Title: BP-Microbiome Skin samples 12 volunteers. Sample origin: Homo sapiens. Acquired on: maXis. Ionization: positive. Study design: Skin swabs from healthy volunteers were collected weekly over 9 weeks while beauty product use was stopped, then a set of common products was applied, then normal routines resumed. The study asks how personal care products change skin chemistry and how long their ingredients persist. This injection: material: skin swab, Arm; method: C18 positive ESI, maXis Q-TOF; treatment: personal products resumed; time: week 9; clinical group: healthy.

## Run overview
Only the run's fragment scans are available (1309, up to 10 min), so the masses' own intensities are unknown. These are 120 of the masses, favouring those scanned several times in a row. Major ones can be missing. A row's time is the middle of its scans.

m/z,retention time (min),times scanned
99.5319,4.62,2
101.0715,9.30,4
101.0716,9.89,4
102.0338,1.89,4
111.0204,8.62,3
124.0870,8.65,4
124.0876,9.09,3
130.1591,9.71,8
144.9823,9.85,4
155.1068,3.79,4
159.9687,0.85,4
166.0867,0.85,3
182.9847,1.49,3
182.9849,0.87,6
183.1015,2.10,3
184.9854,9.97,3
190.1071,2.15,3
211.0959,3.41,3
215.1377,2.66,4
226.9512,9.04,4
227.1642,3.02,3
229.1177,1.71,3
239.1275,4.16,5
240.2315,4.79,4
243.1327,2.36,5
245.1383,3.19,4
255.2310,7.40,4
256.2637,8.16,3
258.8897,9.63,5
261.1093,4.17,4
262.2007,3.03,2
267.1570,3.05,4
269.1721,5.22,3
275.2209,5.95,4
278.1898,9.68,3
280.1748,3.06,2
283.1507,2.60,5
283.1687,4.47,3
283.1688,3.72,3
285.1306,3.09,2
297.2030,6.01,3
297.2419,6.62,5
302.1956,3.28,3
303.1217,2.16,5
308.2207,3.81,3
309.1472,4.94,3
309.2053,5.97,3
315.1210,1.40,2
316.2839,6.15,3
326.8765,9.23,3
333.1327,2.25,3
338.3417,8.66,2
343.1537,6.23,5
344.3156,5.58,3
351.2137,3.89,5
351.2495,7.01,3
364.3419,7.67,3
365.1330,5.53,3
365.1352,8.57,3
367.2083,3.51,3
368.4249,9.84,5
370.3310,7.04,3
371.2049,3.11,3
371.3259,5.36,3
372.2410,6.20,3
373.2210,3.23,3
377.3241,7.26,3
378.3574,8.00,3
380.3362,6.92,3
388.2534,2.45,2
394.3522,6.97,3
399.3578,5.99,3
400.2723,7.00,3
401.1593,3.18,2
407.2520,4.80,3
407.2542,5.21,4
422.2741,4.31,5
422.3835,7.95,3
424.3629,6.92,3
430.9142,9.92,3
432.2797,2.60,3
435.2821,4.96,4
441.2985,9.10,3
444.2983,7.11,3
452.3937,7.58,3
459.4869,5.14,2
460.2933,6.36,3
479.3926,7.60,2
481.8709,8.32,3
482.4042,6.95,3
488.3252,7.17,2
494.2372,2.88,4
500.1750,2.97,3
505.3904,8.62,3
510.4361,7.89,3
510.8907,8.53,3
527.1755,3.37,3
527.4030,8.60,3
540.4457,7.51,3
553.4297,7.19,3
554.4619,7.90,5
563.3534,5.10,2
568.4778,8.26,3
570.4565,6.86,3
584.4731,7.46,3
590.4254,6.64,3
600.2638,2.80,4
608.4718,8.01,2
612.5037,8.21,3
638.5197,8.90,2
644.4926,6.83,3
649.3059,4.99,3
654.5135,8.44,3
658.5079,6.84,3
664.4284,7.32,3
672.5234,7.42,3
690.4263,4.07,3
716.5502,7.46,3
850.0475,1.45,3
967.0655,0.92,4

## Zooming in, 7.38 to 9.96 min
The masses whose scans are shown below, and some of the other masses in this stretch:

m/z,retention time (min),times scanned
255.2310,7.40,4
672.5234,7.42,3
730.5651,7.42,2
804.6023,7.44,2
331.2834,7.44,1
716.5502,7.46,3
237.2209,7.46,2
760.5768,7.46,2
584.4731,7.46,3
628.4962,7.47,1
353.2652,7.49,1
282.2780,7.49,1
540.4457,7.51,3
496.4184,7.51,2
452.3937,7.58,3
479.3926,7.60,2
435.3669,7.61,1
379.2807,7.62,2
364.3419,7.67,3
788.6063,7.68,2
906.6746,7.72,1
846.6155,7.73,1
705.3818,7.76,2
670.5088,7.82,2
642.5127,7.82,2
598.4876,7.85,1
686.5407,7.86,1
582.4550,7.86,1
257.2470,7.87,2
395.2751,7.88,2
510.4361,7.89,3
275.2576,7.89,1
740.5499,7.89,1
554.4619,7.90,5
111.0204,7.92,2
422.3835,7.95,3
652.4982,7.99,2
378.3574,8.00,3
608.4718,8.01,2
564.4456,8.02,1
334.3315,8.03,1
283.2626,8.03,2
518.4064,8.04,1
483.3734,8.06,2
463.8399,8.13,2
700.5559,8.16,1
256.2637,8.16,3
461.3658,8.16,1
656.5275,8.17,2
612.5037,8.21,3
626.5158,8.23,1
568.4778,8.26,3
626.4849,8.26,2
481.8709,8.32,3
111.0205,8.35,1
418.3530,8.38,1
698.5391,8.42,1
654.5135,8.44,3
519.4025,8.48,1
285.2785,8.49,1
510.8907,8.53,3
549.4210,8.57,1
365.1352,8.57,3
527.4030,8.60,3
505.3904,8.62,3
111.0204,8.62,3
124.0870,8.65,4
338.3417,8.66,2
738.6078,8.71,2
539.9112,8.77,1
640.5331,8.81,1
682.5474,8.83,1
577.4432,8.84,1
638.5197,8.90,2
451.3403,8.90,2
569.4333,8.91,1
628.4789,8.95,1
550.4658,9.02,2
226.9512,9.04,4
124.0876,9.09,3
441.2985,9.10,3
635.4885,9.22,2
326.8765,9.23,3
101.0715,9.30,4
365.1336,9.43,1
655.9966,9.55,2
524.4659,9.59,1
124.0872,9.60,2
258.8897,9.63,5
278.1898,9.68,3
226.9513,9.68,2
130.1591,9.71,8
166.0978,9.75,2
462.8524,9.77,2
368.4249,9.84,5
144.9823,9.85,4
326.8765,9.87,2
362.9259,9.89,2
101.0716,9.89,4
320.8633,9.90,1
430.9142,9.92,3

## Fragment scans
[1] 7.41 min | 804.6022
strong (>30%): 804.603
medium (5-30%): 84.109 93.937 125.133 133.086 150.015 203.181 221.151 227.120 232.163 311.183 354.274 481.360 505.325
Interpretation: Small ions: 125.133 C9H17+. Formula: undetermined. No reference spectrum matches.

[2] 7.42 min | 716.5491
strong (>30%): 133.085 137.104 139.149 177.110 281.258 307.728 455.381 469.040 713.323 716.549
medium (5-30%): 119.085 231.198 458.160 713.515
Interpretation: Ion formula probably C36H78NO12+. A better scan would help confirm this. Some main peaks are unassigned, so the spectrum may be mixed.

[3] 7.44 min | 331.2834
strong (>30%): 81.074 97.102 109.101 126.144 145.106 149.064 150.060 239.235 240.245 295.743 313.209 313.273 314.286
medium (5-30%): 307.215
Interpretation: Ion formula probably C19H39O4+. Some main peaks are unassigned, so the spectrum may be mixed.

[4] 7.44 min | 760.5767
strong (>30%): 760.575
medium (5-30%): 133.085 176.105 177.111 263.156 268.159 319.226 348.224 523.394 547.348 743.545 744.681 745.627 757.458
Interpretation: Ion formula probably C38H82NO13+. A better scan would help confirm this.

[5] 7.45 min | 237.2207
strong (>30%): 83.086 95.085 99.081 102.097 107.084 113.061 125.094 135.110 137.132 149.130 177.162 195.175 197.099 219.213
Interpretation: Mass differences fit C3H6 to 195.175. Small ions: 137.132 C10H17+, 95.085 C7H11+, 83.086 C6H11+. Formula: undetermined. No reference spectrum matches.

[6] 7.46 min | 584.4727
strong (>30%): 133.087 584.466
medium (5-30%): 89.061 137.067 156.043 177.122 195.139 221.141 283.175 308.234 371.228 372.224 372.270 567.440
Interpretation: Small ions: 89.061 C4H9O2+. Often a marker: 89.061 (polyethylene glycol unit); isomers are possible. Formula: undetermined. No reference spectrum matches.

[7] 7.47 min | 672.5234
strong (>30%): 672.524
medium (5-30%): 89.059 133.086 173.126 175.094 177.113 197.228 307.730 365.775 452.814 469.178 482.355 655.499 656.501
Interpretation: Ion formula probably C34H74NO11+. A better scan would help confirm this.

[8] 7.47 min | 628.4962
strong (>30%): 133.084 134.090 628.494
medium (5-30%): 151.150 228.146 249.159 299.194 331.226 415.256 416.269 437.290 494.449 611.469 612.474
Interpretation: Ion formula probably C32H70NO10+. A better scan would help confirm this. Some main peaks are unassigned, so the spectrum may be mixed.

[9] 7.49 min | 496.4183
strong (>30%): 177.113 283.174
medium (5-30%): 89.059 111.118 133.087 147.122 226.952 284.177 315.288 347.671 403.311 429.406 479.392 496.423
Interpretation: C26H58NO7+; most likely C26H54O7 as [M+NH4]+. No structure assigned. A better scan would help confirm this.
Peak assignments: 283.174 = C12H27O7+; 479.392 = C26H55O7+; 496.423 = C26H58NO7+ (precursor)
Structure candidates for C26H54O7 [M+NH4]+, most likely first: 3,6,9,12,15,18-Hexaoxadotriacontan-1-ol, CCCCCCCCCCCCCCOCCOCCOCCOCCOCCOCCO: 0.27; not listed: 0.73

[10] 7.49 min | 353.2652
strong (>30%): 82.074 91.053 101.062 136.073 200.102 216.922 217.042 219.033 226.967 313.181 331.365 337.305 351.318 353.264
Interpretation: Ion formula probably C19H38NaO4+. This ion alone may not settle the call. Some main peaks are unassigned, so the spectrum may be mixed.

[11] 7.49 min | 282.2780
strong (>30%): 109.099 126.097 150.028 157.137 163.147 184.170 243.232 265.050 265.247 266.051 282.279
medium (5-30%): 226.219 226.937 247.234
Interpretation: Ion formula C18H36NO+; adduct and structure open. A better scan would help confirm this. Some main peaks are unassigned, so the spectrum may be mixed.

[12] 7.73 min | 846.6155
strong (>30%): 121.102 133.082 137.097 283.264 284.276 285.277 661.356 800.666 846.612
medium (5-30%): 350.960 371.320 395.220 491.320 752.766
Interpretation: Small ions: 137.097 C9H13O+, 121.102 C9H13+. Formula: undetermined. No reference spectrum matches.

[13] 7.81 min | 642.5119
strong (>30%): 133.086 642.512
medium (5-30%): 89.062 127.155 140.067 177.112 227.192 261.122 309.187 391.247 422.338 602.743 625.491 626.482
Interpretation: Ion formula C33H72NO10+; adduct and structure open. A better scan would help confirm this.

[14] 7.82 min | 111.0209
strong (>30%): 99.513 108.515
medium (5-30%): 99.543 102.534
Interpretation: Ion formula probably C2H8O3P+. A better scan would help confirm this. Some main peaks are unassigned, so the spectrum may be mixed.

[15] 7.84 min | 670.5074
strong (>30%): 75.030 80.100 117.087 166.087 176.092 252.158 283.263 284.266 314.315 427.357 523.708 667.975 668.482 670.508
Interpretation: Ion formula C34H72NO11+; adduct and structure open. A better scan would help confirm this.

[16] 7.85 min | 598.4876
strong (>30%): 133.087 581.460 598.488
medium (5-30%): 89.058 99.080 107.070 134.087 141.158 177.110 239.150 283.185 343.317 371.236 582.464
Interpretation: Ion formula probably C31H68NO9+.

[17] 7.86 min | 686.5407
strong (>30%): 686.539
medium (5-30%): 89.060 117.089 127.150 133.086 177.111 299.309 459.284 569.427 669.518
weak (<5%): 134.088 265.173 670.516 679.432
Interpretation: Ion formula probably C35H76NO11+.

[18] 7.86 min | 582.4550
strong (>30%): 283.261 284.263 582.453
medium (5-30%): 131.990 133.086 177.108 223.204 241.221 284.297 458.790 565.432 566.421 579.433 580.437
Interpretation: Ion formula probably C30H64NO9+. This spectrum alone may not be enough to confirm it.

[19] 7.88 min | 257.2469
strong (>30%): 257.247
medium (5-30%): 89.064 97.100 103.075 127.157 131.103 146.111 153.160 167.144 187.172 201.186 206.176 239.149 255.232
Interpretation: Ion formula probably C16H33O2+.

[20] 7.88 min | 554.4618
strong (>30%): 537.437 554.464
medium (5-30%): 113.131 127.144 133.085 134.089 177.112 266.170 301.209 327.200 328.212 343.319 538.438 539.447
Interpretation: Tentatively CCCCCCCCCCCCCCCOCCOCCOCCOCCOCCOCCOCCO or a related isomer (C29H60O8, [M+NH4]+). Likely class: Organooxygen compounds. A better scan would help confirm this.
Peak assignments: 113.131 = C8H17+; 327.200 = C14H31O8+; 537.437 = C29H61O8+; 554.464 = C29H64NO8+ (precursor)

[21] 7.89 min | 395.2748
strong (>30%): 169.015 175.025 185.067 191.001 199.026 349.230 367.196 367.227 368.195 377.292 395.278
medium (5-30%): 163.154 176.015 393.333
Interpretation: Ion formula probably C21H40NaO5+. This ion alone may not settle the call. Some main peaks are unassigned, so the spectrum may be mixed.

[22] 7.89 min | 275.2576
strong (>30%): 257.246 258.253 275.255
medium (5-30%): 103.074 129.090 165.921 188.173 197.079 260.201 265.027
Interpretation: C16H35O3+; most likely C16H34O3 as [M+H]+. No structure assigned.
Peak assignments: 103.074 = C5H11O2+; 129.090 = C7H13O2+; 257.246 = C16H33O2+; 275.255 = C16H35O3+ (precursor)

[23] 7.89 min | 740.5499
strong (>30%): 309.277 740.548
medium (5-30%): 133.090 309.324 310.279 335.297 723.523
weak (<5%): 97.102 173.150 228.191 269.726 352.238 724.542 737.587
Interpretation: Ion formula probably C38H78NO12+.
Peak assignments: 309.277 = C20H37O2+; 335.297 = C22H39O2+; 723.523 = C38H75O12+; 740.548 = C38H78NO12+ (precursor)

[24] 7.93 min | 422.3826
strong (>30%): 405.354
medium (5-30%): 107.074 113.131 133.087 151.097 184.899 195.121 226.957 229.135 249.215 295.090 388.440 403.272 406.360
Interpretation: Ion formula probably C23H52NO5+. A better scan would help confirm this. Some main peaks are unassigned, so the spectrum may be mixed.

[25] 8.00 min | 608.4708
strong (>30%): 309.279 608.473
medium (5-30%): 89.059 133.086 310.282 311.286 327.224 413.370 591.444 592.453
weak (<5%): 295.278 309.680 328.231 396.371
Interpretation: Mass differences fit NH3 to 591.444. Small ions: 89.059 C4H9O2+. Formula: undetermined. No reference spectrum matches.

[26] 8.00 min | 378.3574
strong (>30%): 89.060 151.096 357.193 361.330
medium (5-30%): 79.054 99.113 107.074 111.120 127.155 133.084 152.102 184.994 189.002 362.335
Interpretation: Ion formula probably C21H48NO4+. A better scan would help confirm this. Some main peaks are unassigned, so the spectrum may be mixed.

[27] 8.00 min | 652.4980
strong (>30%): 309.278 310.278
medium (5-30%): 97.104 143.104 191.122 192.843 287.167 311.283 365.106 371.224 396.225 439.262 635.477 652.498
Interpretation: Ion formula C34H70NO10+; adduct and structure open. A better scan would help confirm this.

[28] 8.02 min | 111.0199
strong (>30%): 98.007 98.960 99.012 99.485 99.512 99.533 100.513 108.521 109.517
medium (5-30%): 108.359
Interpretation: Ion formula probably C2H8O3P+. A better scan would help confirm this. Some main peaks are unassigned, so the spectrum may be mixed.

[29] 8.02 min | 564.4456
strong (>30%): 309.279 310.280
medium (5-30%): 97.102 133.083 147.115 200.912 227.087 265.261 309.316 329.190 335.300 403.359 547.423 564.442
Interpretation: Ion formula probably C30H62NO8+.
Peak assignments: 97.102 = C7H13+; 309.279 = C20H37O2+; 309.316 = C21H41O+; 403.359 = C27H47O2+; 547.423 = C30H59O8+; 564.442 = C30H62NO8+ (precursor)
Structure candidates for C30H58O8 [M+NH4]+, most likely first: CCCCCCCCC=CCCCCCCCC(=O)OCCOCCOCCOCCOCCOCCO: 0.20; not listed: 0.80

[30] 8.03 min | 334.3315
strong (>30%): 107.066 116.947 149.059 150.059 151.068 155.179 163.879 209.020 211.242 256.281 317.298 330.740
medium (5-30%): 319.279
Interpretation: Ion formula probably C19H44NO3+. A better scan would help confirm this. Some main peaks are unassigned, so the spectrum may be mixed.

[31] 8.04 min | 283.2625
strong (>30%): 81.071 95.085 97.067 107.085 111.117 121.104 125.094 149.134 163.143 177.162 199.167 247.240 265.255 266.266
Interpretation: Ion formula C18H35O2+; adduct and structure open. Some main peaks are unassigned, so the spectrum may be mixed.

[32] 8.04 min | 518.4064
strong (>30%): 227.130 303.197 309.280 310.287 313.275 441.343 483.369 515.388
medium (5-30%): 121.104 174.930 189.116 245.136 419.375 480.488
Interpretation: Ion formula C28H56NO7+; adduct and structure open. A better scan would help confirm this.

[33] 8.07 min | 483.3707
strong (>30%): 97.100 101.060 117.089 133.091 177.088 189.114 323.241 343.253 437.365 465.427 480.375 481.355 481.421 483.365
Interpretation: Mass differences fit CH2O2 to 437.365. Small ions: 97.100 C7H13+. Formula: undetermined. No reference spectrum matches.

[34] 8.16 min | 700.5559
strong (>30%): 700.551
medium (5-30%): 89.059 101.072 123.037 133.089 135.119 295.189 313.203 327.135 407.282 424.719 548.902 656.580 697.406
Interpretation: Ion formula probably C36H78NO11+. A better scan would help confirm this.

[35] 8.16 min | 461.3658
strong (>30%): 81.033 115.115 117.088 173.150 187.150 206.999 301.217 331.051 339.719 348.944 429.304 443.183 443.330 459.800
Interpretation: Ion formula probably C29H49O4+. A better scan would help confirm this. Some main peaks are unassigned, so the spectrum may be mixed.

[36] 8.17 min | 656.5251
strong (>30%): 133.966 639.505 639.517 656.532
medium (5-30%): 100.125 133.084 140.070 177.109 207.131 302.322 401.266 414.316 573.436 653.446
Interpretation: Ion formula probably C34H74NO10+. A better scan would help confirm this.

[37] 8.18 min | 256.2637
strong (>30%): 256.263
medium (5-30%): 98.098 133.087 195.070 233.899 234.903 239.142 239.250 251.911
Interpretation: Ion formula probably C16H34NO+. A better scan would help confirm this.

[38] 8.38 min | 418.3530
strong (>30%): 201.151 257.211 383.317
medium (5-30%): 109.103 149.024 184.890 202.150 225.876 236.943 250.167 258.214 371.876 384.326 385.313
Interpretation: Ion formula C23H48NO5+; adduct and structure open. Likely class: Glycerolipids.
Peak assignments: 257.211 = C15H29O3+; 383.317 = C23H43O4+

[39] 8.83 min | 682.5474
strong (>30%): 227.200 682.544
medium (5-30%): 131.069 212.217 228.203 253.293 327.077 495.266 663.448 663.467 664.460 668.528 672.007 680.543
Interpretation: Ion formula probably C37H72N5O6+. This spectrum alone may not be enough to confirm it.
Peak assignments: 131.069 = C6H11O3+; 227.200 = C14H27O2+; 668.528 = C36H70N5O6+; 682.544 = C37H72N5O6+ (precursor)

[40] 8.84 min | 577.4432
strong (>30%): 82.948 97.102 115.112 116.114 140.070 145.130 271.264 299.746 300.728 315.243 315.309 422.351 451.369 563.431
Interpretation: Ion formula probably C35H61O6+. A better scan would help confirm this. Some main peaks are unassigned, so the spectrum may be mixed.

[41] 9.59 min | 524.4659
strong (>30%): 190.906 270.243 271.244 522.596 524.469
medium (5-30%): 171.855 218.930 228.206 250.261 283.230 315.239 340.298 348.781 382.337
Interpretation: Formula: undetermined. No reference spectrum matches.

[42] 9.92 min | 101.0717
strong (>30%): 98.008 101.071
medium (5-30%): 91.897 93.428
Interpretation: Ion formula probably C4H9N2O+. A better scan would help confirm this.

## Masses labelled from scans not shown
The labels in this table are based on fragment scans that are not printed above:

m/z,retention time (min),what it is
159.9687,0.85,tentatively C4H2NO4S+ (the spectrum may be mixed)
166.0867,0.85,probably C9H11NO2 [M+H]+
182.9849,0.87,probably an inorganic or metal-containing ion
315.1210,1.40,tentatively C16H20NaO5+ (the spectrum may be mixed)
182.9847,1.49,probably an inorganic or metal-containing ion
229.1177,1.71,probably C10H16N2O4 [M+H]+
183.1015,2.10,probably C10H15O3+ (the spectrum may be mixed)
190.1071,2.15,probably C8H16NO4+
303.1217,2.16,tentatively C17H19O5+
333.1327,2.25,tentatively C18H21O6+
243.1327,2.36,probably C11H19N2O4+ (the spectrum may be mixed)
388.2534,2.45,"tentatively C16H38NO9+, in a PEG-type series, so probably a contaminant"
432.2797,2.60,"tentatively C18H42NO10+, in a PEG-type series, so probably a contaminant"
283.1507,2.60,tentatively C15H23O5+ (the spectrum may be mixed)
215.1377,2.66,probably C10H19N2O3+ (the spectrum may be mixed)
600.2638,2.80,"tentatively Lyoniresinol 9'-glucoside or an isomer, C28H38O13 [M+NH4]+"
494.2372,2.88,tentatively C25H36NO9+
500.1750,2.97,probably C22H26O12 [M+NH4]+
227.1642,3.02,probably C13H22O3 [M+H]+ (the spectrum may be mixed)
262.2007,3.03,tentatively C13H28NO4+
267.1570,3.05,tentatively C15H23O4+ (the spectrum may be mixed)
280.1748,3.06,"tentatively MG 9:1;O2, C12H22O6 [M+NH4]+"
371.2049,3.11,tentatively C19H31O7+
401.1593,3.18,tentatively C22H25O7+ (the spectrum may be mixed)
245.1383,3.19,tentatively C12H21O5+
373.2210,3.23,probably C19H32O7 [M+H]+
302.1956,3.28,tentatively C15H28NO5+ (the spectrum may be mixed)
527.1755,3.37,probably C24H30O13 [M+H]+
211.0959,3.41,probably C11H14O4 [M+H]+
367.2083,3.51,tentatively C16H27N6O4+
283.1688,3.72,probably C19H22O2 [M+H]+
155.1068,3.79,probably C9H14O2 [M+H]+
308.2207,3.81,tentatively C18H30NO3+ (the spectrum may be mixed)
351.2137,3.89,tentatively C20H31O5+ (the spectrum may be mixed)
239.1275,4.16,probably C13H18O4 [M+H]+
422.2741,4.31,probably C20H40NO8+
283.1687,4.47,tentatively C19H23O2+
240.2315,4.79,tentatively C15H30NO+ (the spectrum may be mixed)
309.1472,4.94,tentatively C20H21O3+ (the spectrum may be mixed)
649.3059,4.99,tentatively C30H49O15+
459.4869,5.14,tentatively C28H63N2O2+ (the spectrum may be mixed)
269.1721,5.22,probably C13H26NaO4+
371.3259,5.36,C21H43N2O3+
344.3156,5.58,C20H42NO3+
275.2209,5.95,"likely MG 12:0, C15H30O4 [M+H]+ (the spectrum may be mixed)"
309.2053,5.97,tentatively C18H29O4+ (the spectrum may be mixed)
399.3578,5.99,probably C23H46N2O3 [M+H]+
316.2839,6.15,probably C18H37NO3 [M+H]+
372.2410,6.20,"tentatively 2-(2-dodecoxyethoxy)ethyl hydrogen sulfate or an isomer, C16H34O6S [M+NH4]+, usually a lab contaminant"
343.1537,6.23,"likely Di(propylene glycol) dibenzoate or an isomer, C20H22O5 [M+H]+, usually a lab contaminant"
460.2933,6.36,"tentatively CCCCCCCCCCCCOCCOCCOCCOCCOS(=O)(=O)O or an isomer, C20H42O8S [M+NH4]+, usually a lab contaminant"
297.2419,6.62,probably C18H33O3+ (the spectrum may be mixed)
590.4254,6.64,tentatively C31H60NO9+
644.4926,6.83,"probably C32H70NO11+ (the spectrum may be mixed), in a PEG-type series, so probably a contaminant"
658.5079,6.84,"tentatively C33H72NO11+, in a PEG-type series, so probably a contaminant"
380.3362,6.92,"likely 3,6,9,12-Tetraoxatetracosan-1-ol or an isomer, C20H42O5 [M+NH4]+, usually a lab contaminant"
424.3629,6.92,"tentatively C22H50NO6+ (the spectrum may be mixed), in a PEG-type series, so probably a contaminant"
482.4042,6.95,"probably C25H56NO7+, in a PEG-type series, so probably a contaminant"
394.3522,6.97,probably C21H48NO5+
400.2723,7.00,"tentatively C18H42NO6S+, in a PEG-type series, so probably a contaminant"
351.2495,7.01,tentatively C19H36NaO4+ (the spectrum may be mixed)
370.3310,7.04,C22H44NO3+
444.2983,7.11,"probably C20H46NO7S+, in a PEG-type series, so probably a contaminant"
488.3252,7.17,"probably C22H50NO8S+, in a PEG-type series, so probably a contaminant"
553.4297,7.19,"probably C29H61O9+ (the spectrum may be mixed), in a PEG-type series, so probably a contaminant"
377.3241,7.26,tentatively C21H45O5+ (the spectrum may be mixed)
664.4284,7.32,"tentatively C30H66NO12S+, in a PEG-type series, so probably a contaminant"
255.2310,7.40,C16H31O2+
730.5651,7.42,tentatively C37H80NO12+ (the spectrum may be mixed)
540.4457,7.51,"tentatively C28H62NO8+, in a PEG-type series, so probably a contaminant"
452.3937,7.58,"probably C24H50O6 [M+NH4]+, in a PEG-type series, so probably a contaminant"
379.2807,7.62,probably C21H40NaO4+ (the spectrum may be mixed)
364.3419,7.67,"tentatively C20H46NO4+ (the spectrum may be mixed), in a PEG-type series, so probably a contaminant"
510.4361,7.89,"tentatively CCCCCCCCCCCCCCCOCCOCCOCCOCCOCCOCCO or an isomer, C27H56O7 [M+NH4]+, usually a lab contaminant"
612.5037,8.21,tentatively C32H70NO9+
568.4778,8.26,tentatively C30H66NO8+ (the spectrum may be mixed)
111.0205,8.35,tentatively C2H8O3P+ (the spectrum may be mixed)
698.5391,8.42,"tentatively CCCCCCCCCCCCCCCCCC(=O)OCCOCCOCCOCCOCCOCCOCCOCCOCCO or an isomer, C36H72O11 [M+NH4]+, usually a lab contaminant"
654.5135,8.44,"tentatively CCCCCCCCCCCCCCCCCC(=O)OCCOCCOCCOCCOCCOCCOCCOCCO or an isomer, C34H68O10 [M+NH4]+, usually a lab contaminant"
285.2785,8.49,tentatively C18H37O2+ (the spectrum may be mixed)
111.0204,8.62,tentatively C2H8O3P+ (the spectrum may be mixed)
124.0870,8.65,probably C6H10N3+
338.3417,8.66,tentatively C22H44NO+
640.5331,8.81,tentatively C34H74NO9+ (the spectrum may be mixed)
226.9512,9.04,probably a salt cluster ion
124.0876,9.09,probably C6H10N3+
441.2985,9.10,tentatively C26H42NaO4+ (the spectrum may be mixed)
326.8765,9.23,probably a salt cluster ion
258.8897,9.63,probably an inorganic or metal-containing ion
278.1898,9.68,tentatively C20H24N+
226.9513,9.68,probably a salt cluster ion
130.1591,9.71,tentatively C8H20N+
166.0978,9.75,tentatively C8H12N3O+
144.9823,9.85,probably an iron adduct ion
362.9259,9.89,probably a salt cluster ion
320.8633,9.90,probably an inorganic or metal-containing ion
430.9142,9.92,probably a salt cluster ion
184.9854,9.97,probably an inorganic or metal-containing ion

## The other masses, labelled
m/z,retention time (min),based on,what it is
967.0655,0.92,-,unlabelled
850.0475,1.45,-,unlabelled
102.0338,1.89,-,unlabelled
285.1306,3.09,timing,probably [M+Na]+ of the molecule that gives 280.1748 (tentatively MG 9:1;O2)
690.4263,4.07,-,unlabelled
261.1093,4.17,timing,probably [M+Na]+ of the molecule that gives 239.1275 (C13H18O4)
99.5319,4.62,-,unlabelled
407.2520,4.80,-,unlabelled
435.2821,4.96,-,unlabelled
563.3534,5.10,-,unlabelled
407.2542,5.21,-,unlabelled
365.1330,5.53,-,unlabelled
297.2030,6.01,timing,probably [M+Na]+ of the molecule that gives 275.2209 (likely MG 12:0)
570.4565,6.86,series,"probably a PEG-type polymer or detergent, in a series with steps of C2H4O"
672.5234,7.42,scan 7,"tentatively C34H74NO11+, in a PEG-type series, so probably a contaminant"
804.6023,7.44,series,"probably a PEG-type polymer or detergent, in a series with steps of C2H4O"
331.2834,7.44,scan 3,tentatively C19H39O4+ (the spectrum may be mixed)
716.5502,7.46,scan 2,"tentatively C36H78NO12+ (the spectrum may be mixed), in a PEG-type series, so probably a contaminant"
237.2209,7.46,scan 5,unlabelled
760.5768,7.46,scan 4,"tentatively C38H82NO13+, in a PEG-type series, so probably a contaminant"
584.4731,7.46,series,"probably a PEG-type polymer or detergent, in a series with steps of C2H4O"
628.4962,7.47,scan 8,"tentatively C32H70NO10+ (the spectrum may be mixed), in a PEG-type series, so probably a contaminant"
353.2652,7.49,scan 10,tentatively C19H38NaO4+ (the spectrum may be mixed)
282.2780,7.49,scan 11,probably C18H36NO+ (the spectrum may be mixed)
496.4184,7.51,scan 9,"probably C26H54O7 [M+NH4]+, in a PEG-type series, so probably a contaminant"
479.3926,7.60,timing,"probably [M+H]+ of the molecule that gives 496.4184 (C26H54O7), in a PEG-type series, so probably a contaminant"
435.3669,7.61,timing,"probably [M+H]+ of the molecule that gives 452.3937 (C24H50O6), in a PEG-type series, so probably a contaminant"
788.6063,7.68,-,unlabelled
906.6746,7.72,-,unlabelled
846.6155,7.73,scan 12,unlabelled
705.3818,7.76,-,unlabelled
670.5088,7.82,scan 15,probably C34H72NO11+
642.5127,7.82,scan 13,"probably C33H72NO10+, in a PEG-type series, so probably a contaminant"
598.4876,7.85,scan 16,"tentatively C31H68NO9+, in a PEG-type series, so probably a contaminant"
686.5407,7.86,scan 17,"tentatively C35H76NO11+, in a PEG-type series, so probably a contaminant"
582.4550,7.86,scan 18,tentatively C30H64NO9+
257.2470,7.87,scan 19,tentatively C16H33O2+
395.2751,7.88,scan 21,tentatively C21H40NaO5+ (the spectrum may be mixed)
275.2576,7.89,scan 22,probably C16H34O3 [M+H]+
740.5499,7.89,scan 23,tentatively C38H78NO12+
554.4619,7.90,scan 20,"tentatively CCCCCCCCCCCCCCCOCCOCCOCCOCCOCCOCCOCCO or an isomer, C29H60O8 [M+NH4]+, usually a lab contaminant"
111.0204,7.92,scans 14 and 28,tentatively C2H8O3P+ (the spectrum may be mixed)
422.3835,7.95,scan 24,tentatively C23H52NO5+ (the spectrum may be mixed)
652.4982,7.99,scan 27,probably C34H70NO10+
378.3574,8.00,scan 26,tentatively C21H48NO4+ (the spectrum may be mixed)
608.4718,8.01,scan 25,unlabelled
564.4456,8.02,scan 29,tentatively C30H62NO8+
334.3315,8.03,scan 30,tentatively C19H44NO3+ (the spectrum may be mixed)
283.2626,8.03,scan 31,probably C18H35O2+ (the spectrum may be mixed)
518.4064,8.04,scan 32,probably C28H56NO7+
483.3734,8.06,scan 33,unlabelled
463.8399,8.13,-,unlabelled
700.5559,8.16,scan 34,tentatively C36H78NO11+
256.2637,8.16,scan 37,tentatively C16H34NO+
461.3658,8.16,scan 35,tentatively C29H49O4+ (the spectrum may be mixed)
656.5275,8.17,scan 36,tentatively C34H74NO10+
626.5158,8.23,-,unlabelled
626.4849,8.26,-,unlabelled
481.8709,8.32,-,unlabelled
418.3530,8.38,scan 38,C23H48NO5+
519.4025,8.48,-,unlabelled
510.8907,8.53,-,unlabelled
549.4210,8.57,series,"probably a PEG-type polymer or detergent, in a series with steps of C2H4O"
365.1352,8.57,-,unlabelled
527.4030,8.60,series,"probably a PEG-type polymer or detergent, in a series with steps of C2H4O"
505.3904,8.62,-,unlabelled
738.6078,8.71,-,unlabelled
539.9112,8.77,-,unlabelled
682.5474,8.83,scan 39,tentatively C37H72N5O6+
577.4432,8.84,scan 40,tentatively C35H61O6+ (the spectrum may be mixed)
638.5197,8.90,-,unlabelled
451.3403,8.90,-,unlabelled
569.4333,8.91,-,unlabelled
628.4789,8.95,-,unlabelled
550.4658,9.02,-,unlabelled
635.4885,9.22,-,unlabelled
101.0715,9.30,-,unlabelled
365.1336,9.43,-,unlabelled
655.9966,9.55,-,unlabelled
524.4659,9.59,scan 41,unlabelled
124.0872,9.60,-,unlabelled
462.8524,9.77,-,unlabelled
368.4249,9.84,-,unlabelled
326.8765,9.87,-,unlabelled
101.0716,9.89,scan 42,tentatively C4H9N2O+

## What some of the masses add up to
- At 3.06 min, 2 masses probably come from one molecule, tentatively MG 9:1;O2 (C12H22O6): 280.1748 [M+NH4]+ and 285.1306 [M+Na]+.
- At 4.16 min, 2 masses probably come from one molecule, C13H18O4: 239.1275 [M+H]+ and 261.1093 [M+Na]+.
- At 5.95 min, 2 masses probably come from one molecule, likely MG 12:0 (C15H30O4): 275.2209 [M+H]+ and 297.2030 [M+Na]+.
- At 7.51 min, 2 masses probably come from one molecule, C26H54O7, in a PEG-type series, so probably a contaminant: 496.4184 [M+NH4]+ and 479.3926 [M+H]+.
- At 7.58 min, 2 masses probably come from one molecule, C24H50O6, in a PEG-type series, so probably a contaminant: 452.3937 [M+NH4]+ and 435.3669 [M+H]+.